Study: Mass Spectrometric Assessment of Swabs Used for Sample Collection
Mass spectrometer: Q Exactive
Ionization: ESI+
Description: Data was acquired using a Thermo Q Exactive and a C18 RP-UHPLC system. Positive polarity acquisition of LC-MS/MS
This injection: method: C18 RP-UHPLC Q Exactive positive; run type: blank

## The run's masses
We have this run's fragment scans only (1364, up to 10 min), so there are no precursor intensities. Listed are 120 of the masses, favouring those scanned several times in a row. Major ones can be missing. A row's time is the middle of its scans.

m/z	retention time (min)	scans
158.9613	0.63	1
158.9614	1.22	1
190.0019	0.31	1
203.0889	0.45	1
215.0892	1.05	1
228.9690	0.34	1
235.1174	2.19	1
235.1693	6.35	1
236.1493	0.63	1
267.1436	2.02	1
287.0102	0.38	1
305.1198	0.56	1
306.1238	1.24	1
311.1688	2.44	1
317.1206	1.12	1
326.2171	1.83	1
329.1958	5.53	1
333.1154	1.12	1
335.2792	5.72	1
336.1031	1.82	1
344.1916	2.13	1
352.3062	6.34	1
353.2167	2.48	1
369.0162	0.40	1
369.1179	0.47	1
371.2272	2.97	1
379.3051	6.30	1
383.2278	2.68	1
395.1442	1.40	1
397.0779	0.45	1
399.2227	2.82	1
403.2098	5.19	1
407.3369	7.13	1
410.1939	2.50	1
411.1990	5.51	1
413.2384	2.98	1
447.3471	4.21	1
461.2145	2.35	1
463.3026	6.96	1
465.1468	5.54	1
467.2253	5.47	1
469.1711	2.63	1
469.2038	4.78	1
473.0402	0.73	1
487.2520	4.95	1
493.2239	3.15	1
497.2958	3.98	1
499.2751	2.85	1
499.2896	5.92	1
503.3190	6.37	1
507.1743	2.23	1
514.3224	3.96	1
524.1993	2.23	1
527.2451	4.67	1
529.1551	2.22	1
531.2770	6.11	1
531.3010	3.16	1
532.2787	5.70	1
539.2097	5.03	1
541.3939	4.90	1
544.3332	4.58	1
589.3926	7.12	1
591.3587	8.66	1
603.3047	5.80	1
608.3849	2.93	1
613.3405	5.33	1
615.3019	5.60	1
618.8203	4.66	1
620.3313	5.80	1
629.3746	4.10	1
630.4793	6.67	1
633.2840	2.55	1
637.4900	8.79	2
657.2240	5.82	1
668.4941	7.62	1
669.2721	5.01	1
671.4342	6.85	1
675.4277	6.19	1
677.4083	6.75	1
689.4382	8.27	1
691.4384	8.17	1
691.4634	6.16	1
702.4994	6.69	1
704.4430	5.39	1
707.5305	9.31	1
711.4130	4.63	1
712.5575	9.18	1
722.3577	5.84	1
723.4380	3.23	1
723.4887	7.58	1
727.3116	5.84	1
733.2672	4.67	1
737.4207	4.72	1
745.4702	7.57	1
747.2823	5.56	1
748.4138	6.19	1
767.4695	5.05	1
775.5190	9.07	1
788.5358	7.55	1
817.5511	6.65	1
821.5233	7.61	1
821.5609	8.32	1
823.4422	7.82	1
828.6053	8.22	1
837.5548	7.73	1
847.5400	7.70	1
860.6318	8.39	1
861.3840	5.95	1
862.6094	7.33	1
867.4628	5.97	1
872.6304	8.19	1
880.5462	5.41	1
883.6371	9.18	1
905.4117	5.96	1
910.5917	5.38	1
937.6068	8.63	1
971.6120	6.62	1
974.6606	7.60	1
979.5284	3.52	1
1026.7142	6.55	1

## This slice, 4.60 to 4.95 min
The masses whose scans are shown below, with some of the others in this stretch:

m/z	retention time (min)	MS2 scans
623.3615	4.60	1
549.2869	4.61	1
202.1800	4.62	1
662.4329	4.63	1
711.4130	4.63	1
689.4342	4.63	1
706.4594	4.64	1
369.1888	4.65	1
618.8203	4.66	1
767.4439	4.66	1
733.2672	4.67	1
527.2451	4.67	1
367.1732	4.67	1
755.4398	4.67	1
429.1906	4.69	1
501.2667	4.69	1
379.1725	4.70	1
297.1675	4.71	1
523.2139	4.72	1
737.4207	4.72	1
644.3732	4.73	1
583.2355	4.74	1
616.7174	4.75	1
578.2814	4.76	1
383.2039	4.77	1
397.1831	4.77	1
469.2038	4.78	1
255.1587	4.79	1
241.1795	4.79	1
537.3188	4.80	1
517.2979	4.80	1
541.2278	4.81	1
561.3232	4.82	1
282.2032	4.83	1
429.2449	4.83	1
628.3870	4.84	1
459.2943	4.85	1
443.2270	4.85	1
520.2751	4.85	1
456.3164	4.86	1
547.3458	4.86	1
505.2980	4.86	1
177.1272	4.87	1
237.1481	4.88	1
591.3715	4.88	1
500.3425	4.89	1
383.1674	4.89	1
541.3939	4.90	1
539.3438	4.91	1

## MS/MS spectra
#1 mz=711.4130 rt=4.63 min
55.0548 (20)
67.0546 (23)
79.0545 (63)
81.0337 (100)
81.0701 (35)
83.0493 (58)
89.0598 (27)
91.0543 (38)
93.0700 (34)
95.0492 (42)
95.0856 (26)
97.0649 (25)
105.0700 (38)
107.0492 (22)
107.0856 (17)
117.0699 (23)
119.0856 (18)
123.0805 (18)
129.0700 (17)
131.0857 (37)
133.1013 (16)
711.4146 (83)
Likely formula C32H64O15 ([M+Na]+, ion C32H64NaO15+). Another ion of the same compound would help confirm this.
Peaks: m/z 711.4146 precursor; m/z 131.0857 C10H11+; m/z 129.0700 C10H9+; m/z 123.0805 C8H11O+; m/z 119.0856 C9H11+; m/z 117.0699 C9H9+; m/z 107.0856 C8H11+; m/z 107.0492 C7H7O+; m/z 105.0700 C8H9+; m/z 97.0649 C6H9O+; m/z 95.0856 C7H11+; m/z 95.0492 C6H7O+; m/z 93.0700 C7H9+; m/z 91.0543 C7H7+; m/z 89.0598 C4H9O2+; m/z 83.0493 C5H7O+; m/z 81.0701 C6H9+; m/z 81.0337 C5H5O+; m/z 79.0545 C6H7+; m/z 67.0546 C5H7+; m/z 55.0548 C4H7+

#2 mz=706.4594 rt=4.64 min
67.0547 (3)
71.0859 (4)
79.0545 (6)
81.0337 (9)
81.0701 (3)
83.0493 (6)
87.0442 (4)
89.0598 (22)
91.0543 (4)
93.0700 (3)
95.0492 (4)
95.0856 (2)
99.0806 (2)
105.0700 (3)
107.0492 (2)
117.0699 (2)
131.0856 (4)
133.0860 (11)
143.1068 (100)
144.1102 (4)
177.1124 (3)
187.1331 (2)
Comes out with scan 1, and the two masses fit one molecule, C32H64O15, as [M+Na]+ there and [M+NH4]+ here. So this ion is probably C32H68NO15+.
Candidates for C32H64O15 [M+NH4]+, with the chance of each: CCCCCC(=O)OCCOCCOCCOCCOCCOCCOCCOCCOCCOCCOCCOCCOCCO (in silico), p=18%; not listed, p=82%
Peaks: m/z 143.1068 C8H15O2+; m/z 95.0492 C6H7O+; m/z 89.0598 C4H9O2+; m/z 83.0493 C5H7O+; m/z 81.0337 C5H5O+; m/z 79.0545 C6H7+

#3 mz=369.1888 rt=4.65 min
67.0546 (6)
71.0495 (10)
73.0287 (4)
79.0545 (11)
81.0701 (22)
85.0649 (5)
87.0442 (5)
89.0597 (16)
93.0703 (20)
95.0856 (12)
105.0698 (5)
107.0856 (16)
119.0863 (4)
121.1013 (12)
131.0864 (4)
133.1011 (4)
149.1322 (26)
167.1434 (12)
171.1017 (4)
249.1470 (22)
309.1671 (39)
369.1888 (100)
Likely formula C17H30O7 ([M+Na]+, ion C17H30NaO7+).
Peaks: m/z 369.1888 precursor; m/z 309.1671 C15H26NaO5+; m/z 249.1470 C13H22NaO3+; m/z 171.1017 C9H15O3+; m/z 167.1434 C11H19O+; m/z 149.1322 C11H17+; m/z 131.0864 C10H11+; m/z 121.1013 C9H13+; m/z 119.0863 C9H11+; m/z 107.0856 C8H11+; m/z 105.0698 C8H9+; m/z 95.0856 C7H11+; m/z 93.0703 C7H9+; m/z 89.0597 C4H9O2+; m/z 87.0442 C4H7O2+; m/z 85.0649 C5H9O+; m/z 81.0701 C6H9+; m/z 79.0545 C6H7+; m/z 73.0287 C3H5O2+; m/z 71.0495 C4H7O+; m/z 67.0546 C5H7+

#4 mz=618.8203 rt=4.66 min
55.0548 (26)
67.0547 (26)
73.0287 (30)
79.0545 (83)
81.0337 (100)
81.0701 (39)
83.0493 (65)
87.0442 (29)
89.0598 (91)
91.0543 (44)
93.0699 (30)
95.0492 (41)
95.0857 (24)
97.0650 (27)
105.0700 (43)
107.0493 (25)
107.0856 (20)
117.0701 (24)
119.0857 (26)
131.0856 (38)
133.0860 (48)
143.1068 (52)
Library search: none. Formula: undetermined. Small ions: 143.1068 C8H15O2+, 131.0856 C10H11+, 119.0857 C9H11+, 117.0701 C9H9+, 107.0856 C8H11+, 107.0493 C7H7O+, 105.0700 C8H9+, 97.0650 C6H9O+, 95.0857 C7H11+, 95.0492 C6H7O+, 93.0699 C7H9+, 91.0543 C7H7+, 89.0598 C4H9O2+, 87.0442 C4H7O2+, 83.0493 C5H7O+, 81.0701 C6H9+, 81.0337 C5H5O+, 79.0545 C6H7+, 73.0287 C3H5O2+, 67.0547 C5H7+, 55.0548 C4H7+. Possible markers: 91.0543 (benzyl or tropylium), 89.0598 (polyethylene glycol unit).

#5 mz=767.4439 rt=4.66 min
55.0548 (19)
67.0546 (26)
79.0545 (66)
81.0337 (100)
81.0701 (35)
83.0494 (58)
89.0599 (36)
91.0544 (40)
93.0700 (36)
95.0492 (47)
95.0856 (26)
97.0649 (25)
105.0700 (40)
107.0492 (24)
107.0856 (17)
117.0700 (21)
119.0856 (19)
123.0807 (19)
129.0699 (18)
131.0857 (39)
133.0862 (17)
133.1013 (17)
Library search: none. Formula: undetermined. Small ions: 131.0857 C10H11+, 129.0699 C10H9+, 123.0807 C8H11O+, 119.0856 C9H11+, 117.0700 C9H9+, 107.0856 C8H11+, 107.0492 C7H7O+, 105.0700 C8H9+, 97.0649 C6H9O+, 95.0856 C7H11+, 95.0492 C6H7O+, 93.0700 C7H9+, 91.0544 C7H7+, 89.0599 C4H9O2+, 83.0494 C5H7O+, 81.0701 C6H9+, 81.0337 C5H5O+, 79.0545 C6H7+, 67.0546 C5H7+, 55.0548 C4H7+. Possible markers: 91.0544 (benzyl or tropylium), 89.0599 (polyethylene glycol unit).

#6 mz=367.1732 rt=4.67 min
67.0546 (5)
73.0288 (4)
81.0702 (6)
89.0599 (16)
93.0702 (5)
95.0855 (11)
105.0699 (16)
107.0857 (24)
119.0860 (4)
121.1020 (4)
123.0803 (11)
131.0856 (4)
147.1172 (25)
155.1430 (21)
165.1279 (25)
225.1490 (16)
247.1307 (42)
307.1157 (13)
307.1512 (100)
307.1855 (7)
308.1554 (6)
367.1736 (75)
Likely formula C17H28O7 ([M+Na]+, ion C17H28NaO7+).
Peaks: m/z 367.1736 precursor; m/z 307.1512 C15H24NaO5+; m/z 307.1157 C14H20NaO6+; m/z 247.1307 C13H20NaO3+; m/z 225.1490 C13H21O3+; m/z 165.1279 C11H17O+; m/z 155.1430 C10H19O+; m/z 147.1172 C11H15+; m/z 123.0803 C8H11O+; m/z 121.1020 C9H13+; m/z 119.0860 C9H11+; m/z 107.0857 C8H11+; m/z 105.0699 C8H9+; m/z 95.0855 C7H11+; m/z 93.0702 C7H9+; m/z 89.0599 C4H9O2+; m/z 81.0702 C6H9+; m/z 73.0288 C3H5O2+; m/z 67.0546 C5H7+

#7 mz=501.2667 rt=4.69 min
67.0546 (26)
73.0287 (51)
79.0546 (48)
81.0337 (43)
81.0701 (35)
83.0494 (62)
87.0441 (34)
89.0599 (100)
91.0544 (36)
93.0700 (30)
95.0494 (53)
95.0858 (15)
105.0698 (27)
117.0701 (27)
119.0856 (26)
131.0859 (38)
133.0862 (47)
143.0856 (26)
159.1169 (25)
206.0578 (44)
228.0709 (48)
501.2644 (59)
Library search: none. Ranked ion formulas (unconfirmed): C23H42NaO10+ 0.25. Small ions: 159.1169 C12H15+, 143.0856 C11H11+, 131.0859 C10H11+, 119.0856 C9H11+, 117.0701 C9H9+, 105.0698 C8H9+, 95.0858 C7H11+, 95.0494 C6H7O+, 93.0700 C7H9+, 91.0544 C7H7+, 89.0599 C4H9O2+, 87.0441 C4H7O2+, 83.0494 C5H7O+, 81.0701 C6H9+, 81.0337 C5H5O+, 79.0546 C6H7+, 73.0287 C3H5O2+, 67.0546 C5H7+. Possible markers: 91.0544 (benzyl or tropylium), 89.0599 (polyethylene glycol unit).

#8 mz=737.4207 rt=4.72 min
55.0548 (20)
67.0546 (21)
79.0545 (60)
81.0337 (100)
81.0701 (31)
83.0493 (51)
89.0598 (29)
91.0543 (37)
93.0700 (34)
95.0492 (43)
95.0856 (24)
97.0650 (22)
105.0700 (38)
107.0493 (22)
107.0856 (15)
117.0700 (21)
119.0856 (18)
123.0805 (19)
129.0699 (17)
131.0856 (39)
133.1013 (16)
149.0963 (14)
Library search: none. Formula: undetermined. Small ions: 149.0963 C10H13O+, 131.0856 C10H11+, 129.0699 C10H9+, 123.0805 C8H11O+, 119.0856 C9H11+, 117.0700 C9H9+, 107.0856 C8H11+, 107.0493 C7H7O+, 105.0700 C8H9+, 97.0650 C6H9O+, 95.0856 C7H11+, 95.0492 C6H7O+, 93.0700 C7H9+, 91.0543 C7H7+, 89.0598 C4H9O2+, 83.0493 C5H7O+, 81.0701 C6H9+, 81.0337 C5H5O+, 79.0545 C6H7+, 67.0546 C5H7+, 55.0548 C4H7+. Possible markers: 91.0543 (benzyl or tropylium), 89.0598 (polyethylene glycol unit).

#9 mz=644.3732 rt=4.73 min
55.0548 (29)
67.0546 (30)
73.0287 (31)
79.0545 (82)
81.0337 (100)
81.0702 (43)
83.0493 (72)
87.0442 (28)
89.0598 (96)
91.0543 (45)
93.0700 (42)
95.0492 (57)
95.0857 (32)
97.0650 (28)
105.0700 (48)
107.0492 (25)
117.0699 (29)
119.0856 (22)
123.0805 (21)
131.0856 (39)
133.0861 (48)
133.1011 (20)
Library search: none. Formula: undetermined. Small ions: 131.0856 C10H11+, 123.0805 C8H11O+, 119.0856 C9H11+, 117.0699 C9H9+, 107.0492 C7H7O+, 105.0700 C8H9+, 97.0650 C6H9O+, 95.0857 C7H11+, 95.0492 C6H7O+, 93.0700 C7H9+, 91.0543 C7H7+, 89.0598 C4H9O2+, 87.0442 C4H7O2+, 83.0493 C5H7O+, 81.0702 C6H9+, 81.0337 C5H5O+, 79.0545 C6H7+, 73.0287 C3H5O2+, 67.0546 C5H7+, 55.0548 C4H7+. Possible markers: 91.0543 (benzyl or tropylium), 89.0598 (polyethylene glycol unit).

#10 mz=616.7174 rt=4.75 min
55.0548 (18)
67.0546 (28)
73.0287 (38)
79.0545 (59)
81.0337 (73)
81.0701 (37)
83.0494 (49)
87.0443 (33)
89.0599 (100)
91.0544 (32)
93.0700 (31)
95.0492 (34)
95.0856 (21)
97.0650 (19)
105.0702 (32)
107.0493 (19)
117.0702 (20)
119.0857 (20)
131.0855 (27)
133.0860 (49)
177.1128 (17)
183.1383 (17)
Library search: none. Formula: undetermined. Small ions: 131.0855 C10H11+, 119.0857 C9H11+, 117.0702 C9H9+, 107.0493 C7H7O+, 105.0702 C8H9+, 97.0650 C6H9O+, 95.0856 C7H11+, 95.0492 C6H7O+, 93.0700 C7H9+, 91.0544 C7H7+, 89.0599 C4H9O2+, 87.0443 C4H7O2+, 83.0494 C5H7O+, 81.0701 C6H9+, 81.0337 C5H5O+, 79.0545 C6H7+, 73.0287 C3H5O2+, 67.0546 C5H7+, 55.0548 C4H7+. Possible markers: 91.0544 (benzyl or tropylium), 89.0599 (polyethylene glycol unit).

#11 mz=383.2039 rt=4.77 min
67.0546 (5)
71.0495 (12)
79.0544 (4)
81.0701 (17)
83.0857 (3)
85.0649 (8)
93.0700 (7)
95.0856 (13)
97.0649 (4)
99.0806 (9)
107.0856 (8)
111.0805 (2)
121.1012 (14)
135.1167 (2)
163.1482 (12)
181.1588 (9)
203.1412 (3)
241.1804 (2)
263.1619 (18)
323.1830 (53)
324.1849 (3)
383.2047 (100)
Likely formula C18H32O7 ([M+Na]+, ion C18H32NaO7+).
Peaks: m/z 383.2047 precursor; m/z 323.1830 C16H28NaO5+; m/z 263.1619 C14H24NaO3+; m/z 203.1412 C12H20NaO+; m/z 181.1588 C12H21O+; m/z 163.1482 C12H19+; m/z 121.1012 C9H13+; m/z 111.0805 C7H11O+; m/z 107.0856 C8H11+; m/z 99.0806 C6H11O+; m/z 97.0649 C6H9O+; m/z 95.0856 C7H11+; m/z 93.0700 C7H9+; m/z 85.0649 C5H9O+; m/z 83.0857 C6H11+; m/z 81.0701 C6H9+; m/z 79.0544 C6H7+; m/z 71.0495 C4H7O+; m/z 67.0546 C5H7+

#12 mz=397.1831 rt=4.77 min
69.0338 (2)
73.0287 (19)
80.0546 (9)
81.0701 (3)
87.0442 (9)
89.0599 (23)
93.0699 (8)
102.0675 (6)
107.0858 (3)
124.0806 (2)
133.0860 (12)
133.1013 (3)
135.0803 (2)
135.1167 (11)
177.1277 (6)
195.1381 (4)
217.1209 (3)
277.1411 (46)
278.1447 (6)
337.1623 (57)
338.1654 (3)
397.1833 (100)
Likely formula C18H30O8 ([M+Na]+, ion C18H30NaO8+).
Peaks: m/z 397.1833 precursor; m/z 337.1623 C16H26NaO6+; m/z 277.1411 C14H22NaO4+; m/z 217.1209 C12H18NaO2+; m/z 195.1381 C12H19O2+; m/z 177.1277 C12H17O+; m/z 135.1167 C10H15+; m/z 107.0858 C8H11+; m/z 93.0699 C7H9+; m/z 89.0599 C4H9O2+; m/z 87.0442 C4H7O2+; m/z 81.0701 C6H9+; m/z 73.0287 C3H5O2+

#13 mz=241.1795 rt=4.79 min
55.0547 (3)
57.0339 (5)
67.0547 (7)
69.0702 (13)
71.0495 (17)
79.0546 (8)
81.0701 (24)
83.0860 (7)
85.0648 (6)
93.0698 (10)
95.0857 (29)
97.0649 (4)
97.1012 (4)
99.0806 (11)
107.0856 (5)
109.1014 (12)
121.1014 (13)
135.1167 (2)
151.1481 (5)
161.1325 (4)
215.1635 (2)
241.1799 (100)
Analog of FA 14:1; mass difference +13.9793, +O -H2. 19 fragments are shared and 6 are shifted. That gives C14H24O3 ([M+H]+). The scaffold is a hypothesis.
Peaks: m/z 241.1799 precursor; m/z 135.1167 C10H15+; m/z 121.1014 C9H13+; m/z 109.1014 C8H13+; m/z 107.0856 C8H11+; m/z 99.0806 C6H11O+; m/z 97.1012 C7H13+; m/z 97.0649 C6H9O+; m/z 95.0857 C7H11+; m/z 93.0698 C7H9+; m/z 85.0648 C5H9O+; m/z 83.0860 C6H11+; m/z 81.0701 C6H9+; m/z 79.0546 C6H7+; m/z 71.0495 C4H7O+; m/z 69.0702 C5H9+; m/z 67.0547 C5H7+; m/z 57.0339 C3H5O+; m/z 55.0547 C4H7+

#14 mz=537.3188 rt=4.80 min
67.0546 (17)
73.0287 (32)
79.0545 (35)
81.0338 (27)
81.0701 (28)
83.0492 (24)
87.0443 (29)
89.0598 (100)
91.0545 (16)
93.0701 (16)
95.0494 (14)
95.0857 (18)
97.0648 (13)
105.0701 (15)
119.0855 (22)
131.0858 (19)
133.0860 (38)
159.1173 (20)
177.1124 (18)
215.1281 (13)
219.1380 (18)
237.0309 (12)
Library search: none. Ranked ion formulas (unconfirmed): C26H50O9P+ 0.70. Top candidate: [M+H]+ of C26H49O9P. Under C26H50O9P+: assigned product ions: 237.0309 C11H10O4P+, 219.1380 C14H19O2+, 215.1281 C11H19O4+, 159.1173 C12H15+, 131.0858 C10H11+, 119.0855 C9H11+, 105.0701 C8H9+, 97.0648 C6H9O+, 95.0857 C7H11+, 95.0494 C6H7O+, 93.0701 C7H9+, 91.0545 C7H7+, 89.0598 C4H9O2+, 87.0443 C4H7O2+, 83.0492 C5H7O+, 81.0701 C6H9+, 81.0338 C5H5O+, 79.0545 C6H7+, 73.0287 C3H5O2+, 67.0546 C5H7+.

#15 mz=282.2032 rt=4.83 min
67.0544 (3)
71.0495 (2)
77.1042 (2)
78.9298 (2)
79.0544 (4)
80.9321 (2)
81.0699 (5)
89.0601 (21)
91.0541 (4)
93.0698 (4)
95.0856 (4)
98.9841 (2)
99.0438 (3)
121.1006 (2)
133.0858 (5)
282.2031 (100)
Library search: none. Formula: undetermined. Small ions: 89.0601 C4H9O2+, 81.0699 C6H9+, 79.0544 C6H7+, 71.0495 C4H7O+, 67.0544 C5H7+. Possible markers: 89.0601 (polyethylene glycol unit).

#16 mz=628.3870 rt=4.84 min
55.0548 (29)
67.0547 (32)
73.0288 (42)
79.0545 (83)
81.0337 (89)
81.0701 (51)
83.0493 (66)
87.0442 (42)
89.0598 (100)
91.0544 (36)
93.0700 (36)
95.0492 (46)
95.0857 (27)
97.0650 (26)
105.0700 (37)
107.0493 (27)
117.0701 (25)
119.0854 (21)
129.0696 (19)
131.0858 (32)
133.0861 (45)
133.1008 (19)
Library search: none. Formula: undetermined. Small ions: 131.0858 C10H11+, 129.0696 C10H9+, 119.0854 C9H11+, 117.0701 C9H9+, 107.0493 C7H7O+, 105.0700 C8H9+, 97.0650 C6H9O+, 95.0857 C7H11+, 95.0492 C6H7O+, 93.0700 C7H9+, 91.0544 C7H7+, 89.0598 C4H9O2+, 87.0442 C4H7O2+, 83.0493 C5H7O+, 81.0701 C6H9+, 81.0337 C5H5O+, 79.0545 C6H7+, 73.0288 C3H5O2+, 67.0547 C5H7+, 55.0548 C4H7+. Possible markers: 91.0544 (benzyl or tropylium), 89.0598 (polyethylene glycol unit).

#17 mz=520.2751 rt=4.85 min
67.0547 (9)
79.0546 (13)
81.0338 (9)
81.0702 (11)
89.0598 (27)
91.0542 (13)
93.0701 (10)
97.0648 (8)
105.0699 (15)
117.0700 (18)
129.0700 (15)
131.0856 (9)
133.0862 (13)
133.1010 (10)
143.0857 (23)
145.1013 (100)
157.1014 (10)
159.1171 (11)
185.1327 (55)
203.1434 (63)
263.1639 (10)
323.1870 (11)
Likely formula C24H38O11 ([M+NH4]+, ion C24H42NO11+).
Peaks: m/z 263.1639 C16H23O3+; m/z 203.1434 C14H19O+; m/z 185.1327 C14H17+; m/z 159.1171 C12H15+; m/z 157.1014 C12H13+; m/z 145.1013 C11H13+; m/z 143.0857 C11H11+; m/z 131.0856 C10H11+; m/z 129.0700 C10H9+; m/z 117.0700 C9H9+; m/z 105.0699 C8H9+; m/z 97.0648 C6H9O+; m/z 93.0701 C7H9+; m/z 91.0542 C7H7+; m/z 89.0598 C4H9O2+; m/z 81.0702 C6H9+; m/z 81.0338 C5H5O+; m/z 79.0546 C6H7+; m/z 67.0547 C5H7+

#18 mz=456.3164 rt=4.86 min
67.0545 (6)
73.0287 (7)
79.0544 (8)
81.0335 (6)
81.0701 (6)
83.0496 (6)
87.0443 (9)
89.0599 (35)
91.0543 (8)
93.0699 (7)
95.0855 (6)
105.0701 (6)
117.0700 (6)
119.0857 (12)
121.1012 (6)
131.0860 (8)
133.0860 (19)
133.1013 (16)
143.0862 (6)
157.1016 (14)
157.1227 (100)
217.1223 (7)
Likely formula C21H42O9 ([M+NH4]+, ion C21H46NO9+).
Candidates for C21H42O9 [M+NH4]+, with the chance of each: CCCCCCC(=O)OCCOCCOCCOCCOCCOCCOCCO, p=11%; not listed, p=89%
Peaks: m/z 217.1223 C14H17O2+; m/z 157.1227 C9H17O2+; m/z 157.1016 C12H13+; m/z 143.0862 C11H11+; m/z 131.0860 C10H11+; m/z 121.1012 C9H13+; m/z 119.0857 C9H11+; m/z 117.0700 C9H9+; m/z 105.0701 C8H9+; m/z 95.0855 C7H11+; m/z 93.0699 C7H9+; m/z 91.0543 C7H7+; m/z 89.0599 C4H9O2+; m/z 87.0443 C4H7O2+; m/z 83.0496 C5H7O+; m/z 81.0701 C6H9+; m/z 81.0335 C5H5O+; m/z 79.0544 C6H7+; m/z 73.0287 C3H5O2+; m/z 67.0545 C5H7+

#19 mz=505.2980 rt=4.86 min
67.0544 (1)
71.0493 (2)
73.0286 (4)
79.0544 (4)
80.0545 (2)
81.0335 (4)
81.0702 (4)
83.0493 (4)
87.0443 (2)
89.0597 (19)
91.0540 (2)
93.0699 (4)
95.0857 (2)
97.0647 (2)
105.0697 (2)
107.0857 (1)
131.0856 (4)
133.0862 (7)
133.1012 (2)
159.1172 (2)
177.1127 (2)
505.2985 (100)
Likely formula C23H46O10 ([M+Na]+, ion C23H46NaO10+). Another ion of the same compound would help confirm this.
Peaks: m/z 505.2985 precursor; m/z 159.1172 C12H15+; m/z 131.0856 C10H11+; m/z 107.0857 C8H11+; m/z 105.0697 C8H9+; m/z 97.0647 C6H9O+; m/z 95.0857 C7H11+; m/z 93.0699 C7H9+; m/z 91.0540 C7H7+; m/z 89.0597 C4H9O2+; m/z 87.0443 C4H7O2+; m/z 83.0493 C5H7O+; m/z 81.0702 C6H9+; m/z 81.0335 C5H5O+; m/z 79.0544 C6H7+; m/z 73.0286 C3H5O2+; m/z 71.0493 C4H7O+; m/z 67.0544 C5H7+

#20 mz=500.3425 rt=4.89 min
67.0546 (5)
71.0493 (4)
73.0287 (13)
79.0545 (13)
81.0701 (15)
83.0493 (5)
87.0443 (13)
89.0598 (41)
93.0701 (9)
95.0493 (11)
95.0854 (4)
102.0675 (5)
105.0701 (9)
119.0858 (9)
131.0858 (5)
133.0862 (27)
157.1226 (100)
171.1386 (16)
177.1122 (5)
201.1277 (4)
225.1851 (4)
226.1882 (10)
Comes out with scan 19, and together they fit one molecule, C23H46O10, as [M+Na]+ there and [M+NH4]+ here. The ion is then C23H50NO10+.
Candidates for C23H46O10 [M+NH4]+, with the chance of each: CCCCCCC(=O)OCCOCCOCCOCCOCCOCCOCCOCCO, p=43%; not listed, p=57%
Peaks: m/z 225.1851 C14H25O2+; m/z 201.1277 C14H17O+; m/z 171.1386 C10H19O2+; m/z 157.1226 C9H17O2+; m/z 131.0858 C10H11+; m/z 119.0858 C9H11+; m/z 105.0701 C8H9+; m/z 95.0493 C6H7O+; m/z 93.0701 C7H9+; m/z 89.0598 C4H9O2+; m/z 87.0443 C4H7O2+; m/z 83.0493 C5H7O+; m/z 81.0701 C6H9+; m/z 79.0545 C6H7+; m/z 73.0287 C3H5O2+; m/z 67.0546 C5H7+

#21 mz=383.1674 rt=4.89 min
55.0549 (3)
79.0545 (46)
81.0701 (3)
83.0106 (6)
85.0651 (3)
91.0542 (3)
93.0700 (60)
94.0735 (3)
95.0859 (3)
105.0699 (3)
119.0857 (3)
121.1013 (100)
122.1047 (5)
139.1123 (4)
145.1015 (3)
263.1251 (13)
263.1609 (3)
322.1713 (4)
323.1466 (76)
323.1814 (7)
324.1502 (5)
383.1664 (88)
Likely formula C17H28O8 ([M+Na]+, ion C17H28NaO8+). Class: Carboxylic acids and derivatives.
Candidates for C17H28O8 [M+Na]+, with the chance of each: 4,6,8-triacetyloxynonan-2-yl acetate, CC(=O)OC(C)CC(CC(CC(C)OC(C)=O)OC(C)=O)OC(C)=O, p=6%; [(2R,3R,4R,5S)-3,4,5-triacetyloxynonan-2-yl] acetate, CCCCC(OC(C)=O)C(OC(C)=O)C(OC(C)=O)C(C)OC(C)=O, p=4%; not listed, p=90%
Peaks: m/z 383.1664 precursor; m/z 323.1466 C15H24NaO6+; m/z 263.1251 C13H20NaO4+; m/z 121.1013 C9H13+; m/z 93.0700 C7H9+; m/z 83.0106 C2H4NaO2+; m/z 79.0545 C6H7+

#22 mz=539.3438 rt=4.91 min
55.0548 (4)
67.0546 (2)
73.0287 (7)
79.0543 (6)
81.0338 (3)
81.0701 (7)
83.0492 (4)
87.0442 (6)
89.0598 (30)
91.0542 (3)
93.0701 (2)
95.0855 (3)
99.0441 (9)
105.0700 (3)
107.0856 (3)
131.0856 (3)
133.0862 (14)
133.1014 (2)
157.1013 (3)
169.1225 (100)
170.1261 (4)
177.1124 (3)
Ion formula probably C26H51O11+. Another ion of the same compound would help confirm this.
Peaks: m/z 169.1225 C10H17O2+; m/z 99.0441 C5H7O2+; m/z 89.0598 C4H9O2+; m/z 87.0442 C4H7O2+; m/z 83.0492 C5H7O+; m/z 81.0701 C6H9+; m/z 79.0543 C6H7+; m/z 73.0287 C3H5O2+; m/z 55.0548 C4H7+

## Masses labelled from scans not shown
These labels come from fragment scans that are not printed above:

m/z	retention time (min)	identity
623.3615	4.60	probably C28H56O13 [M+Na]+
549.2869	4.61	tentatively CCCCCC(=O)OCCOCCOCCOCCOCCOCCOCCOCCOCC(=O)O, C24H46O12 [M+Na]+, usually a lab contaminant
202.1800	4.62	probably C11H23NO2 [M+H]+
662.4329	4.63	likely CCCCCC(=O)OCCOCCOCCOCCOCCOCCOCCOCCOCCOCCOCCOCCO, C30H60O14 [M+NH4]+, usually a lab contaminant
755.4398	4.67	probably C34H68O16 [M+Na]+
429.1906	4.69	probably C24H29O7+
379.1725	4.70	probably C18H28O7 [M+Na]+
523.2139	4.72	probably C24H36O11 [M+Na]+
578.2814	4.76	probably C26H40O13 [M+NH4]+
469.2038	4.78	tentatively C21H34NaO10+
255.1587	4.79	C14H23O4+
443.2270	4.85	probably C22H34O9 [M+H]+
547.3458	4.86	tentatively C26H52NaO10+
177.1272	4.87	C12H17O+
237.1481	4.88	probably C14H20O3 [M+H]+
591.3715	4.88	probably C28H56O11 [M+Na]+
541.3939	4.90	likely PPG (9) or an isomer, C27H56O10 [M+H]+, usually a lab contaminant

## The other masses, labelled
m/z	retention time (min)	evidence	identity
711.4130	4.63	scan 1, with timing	probably [M+Na]+ of the molecule that gives 706.4594 (C32H64O15)
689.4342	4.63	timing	probably [M+H]+ of the molecule that gives 706.4594 (C32H64O15)
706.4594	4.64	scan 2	probably C32H64O15 [M+NH4]+
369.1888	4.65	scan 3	probably C17H30O7 [M+Na]+
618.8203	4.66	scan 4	unknown
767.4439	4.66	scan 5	unknown
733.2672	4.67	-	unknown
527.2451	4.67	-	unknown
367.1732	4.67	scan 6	probably C17H28O7 [M+Na]+
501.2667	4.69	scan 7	unknown
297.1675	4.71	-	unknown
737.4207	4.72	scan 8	unknown
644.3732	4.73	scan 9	unknown
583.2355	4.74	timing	probably [M+Na]+ of the molecule that gives 578.2814 (C26H40O13)
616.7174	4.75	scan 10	unknown
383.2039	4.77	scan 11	probably C18H32O7 [M+Na]+
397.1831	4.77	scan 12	probably C18H30O8 [M+Na]+
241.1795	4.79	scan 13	probably C14H24O3 [M+H]+
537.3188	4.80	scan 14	unknown
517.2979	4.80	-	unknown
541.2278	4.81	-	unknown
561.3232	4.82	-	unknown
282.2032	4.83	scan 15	unknown
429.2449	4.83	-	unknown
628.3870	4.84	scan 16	unknown
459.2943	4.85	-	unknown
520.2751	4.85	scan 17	probably C24H38O11 [M+NH4]+
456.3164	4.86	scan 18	probably C21H42O9 [M+NH4]+
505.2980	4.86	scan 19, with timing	probably [M+Na]+ of the molecule that gives 500.3425 (C23H46O10)
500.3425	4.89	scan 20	probably C23H46O10 [M+NH4]+
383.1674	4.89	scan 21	probably C17H28O8 [M+Na]+
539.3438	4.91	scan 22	tentatively C26H51O11+

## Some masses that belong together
- At 4.64 min, 3 masses probably come from one molecule, C32H64O15: 706.4594 [M+NH4]+, 689.4342 [M+H]+ and 711.4130 [M+Na]+.
- At 4.76 min, 2 masses probably come from one molecule, C26H40O13: 578.2814 [M+NH4]+ and 583.2355 [M+Na]+.
- At 4.89 min, 2 masses probably come from one molecule, C23H46O10: 500.3425 [M+NH4]+ and 505.2980 [M+Na]+.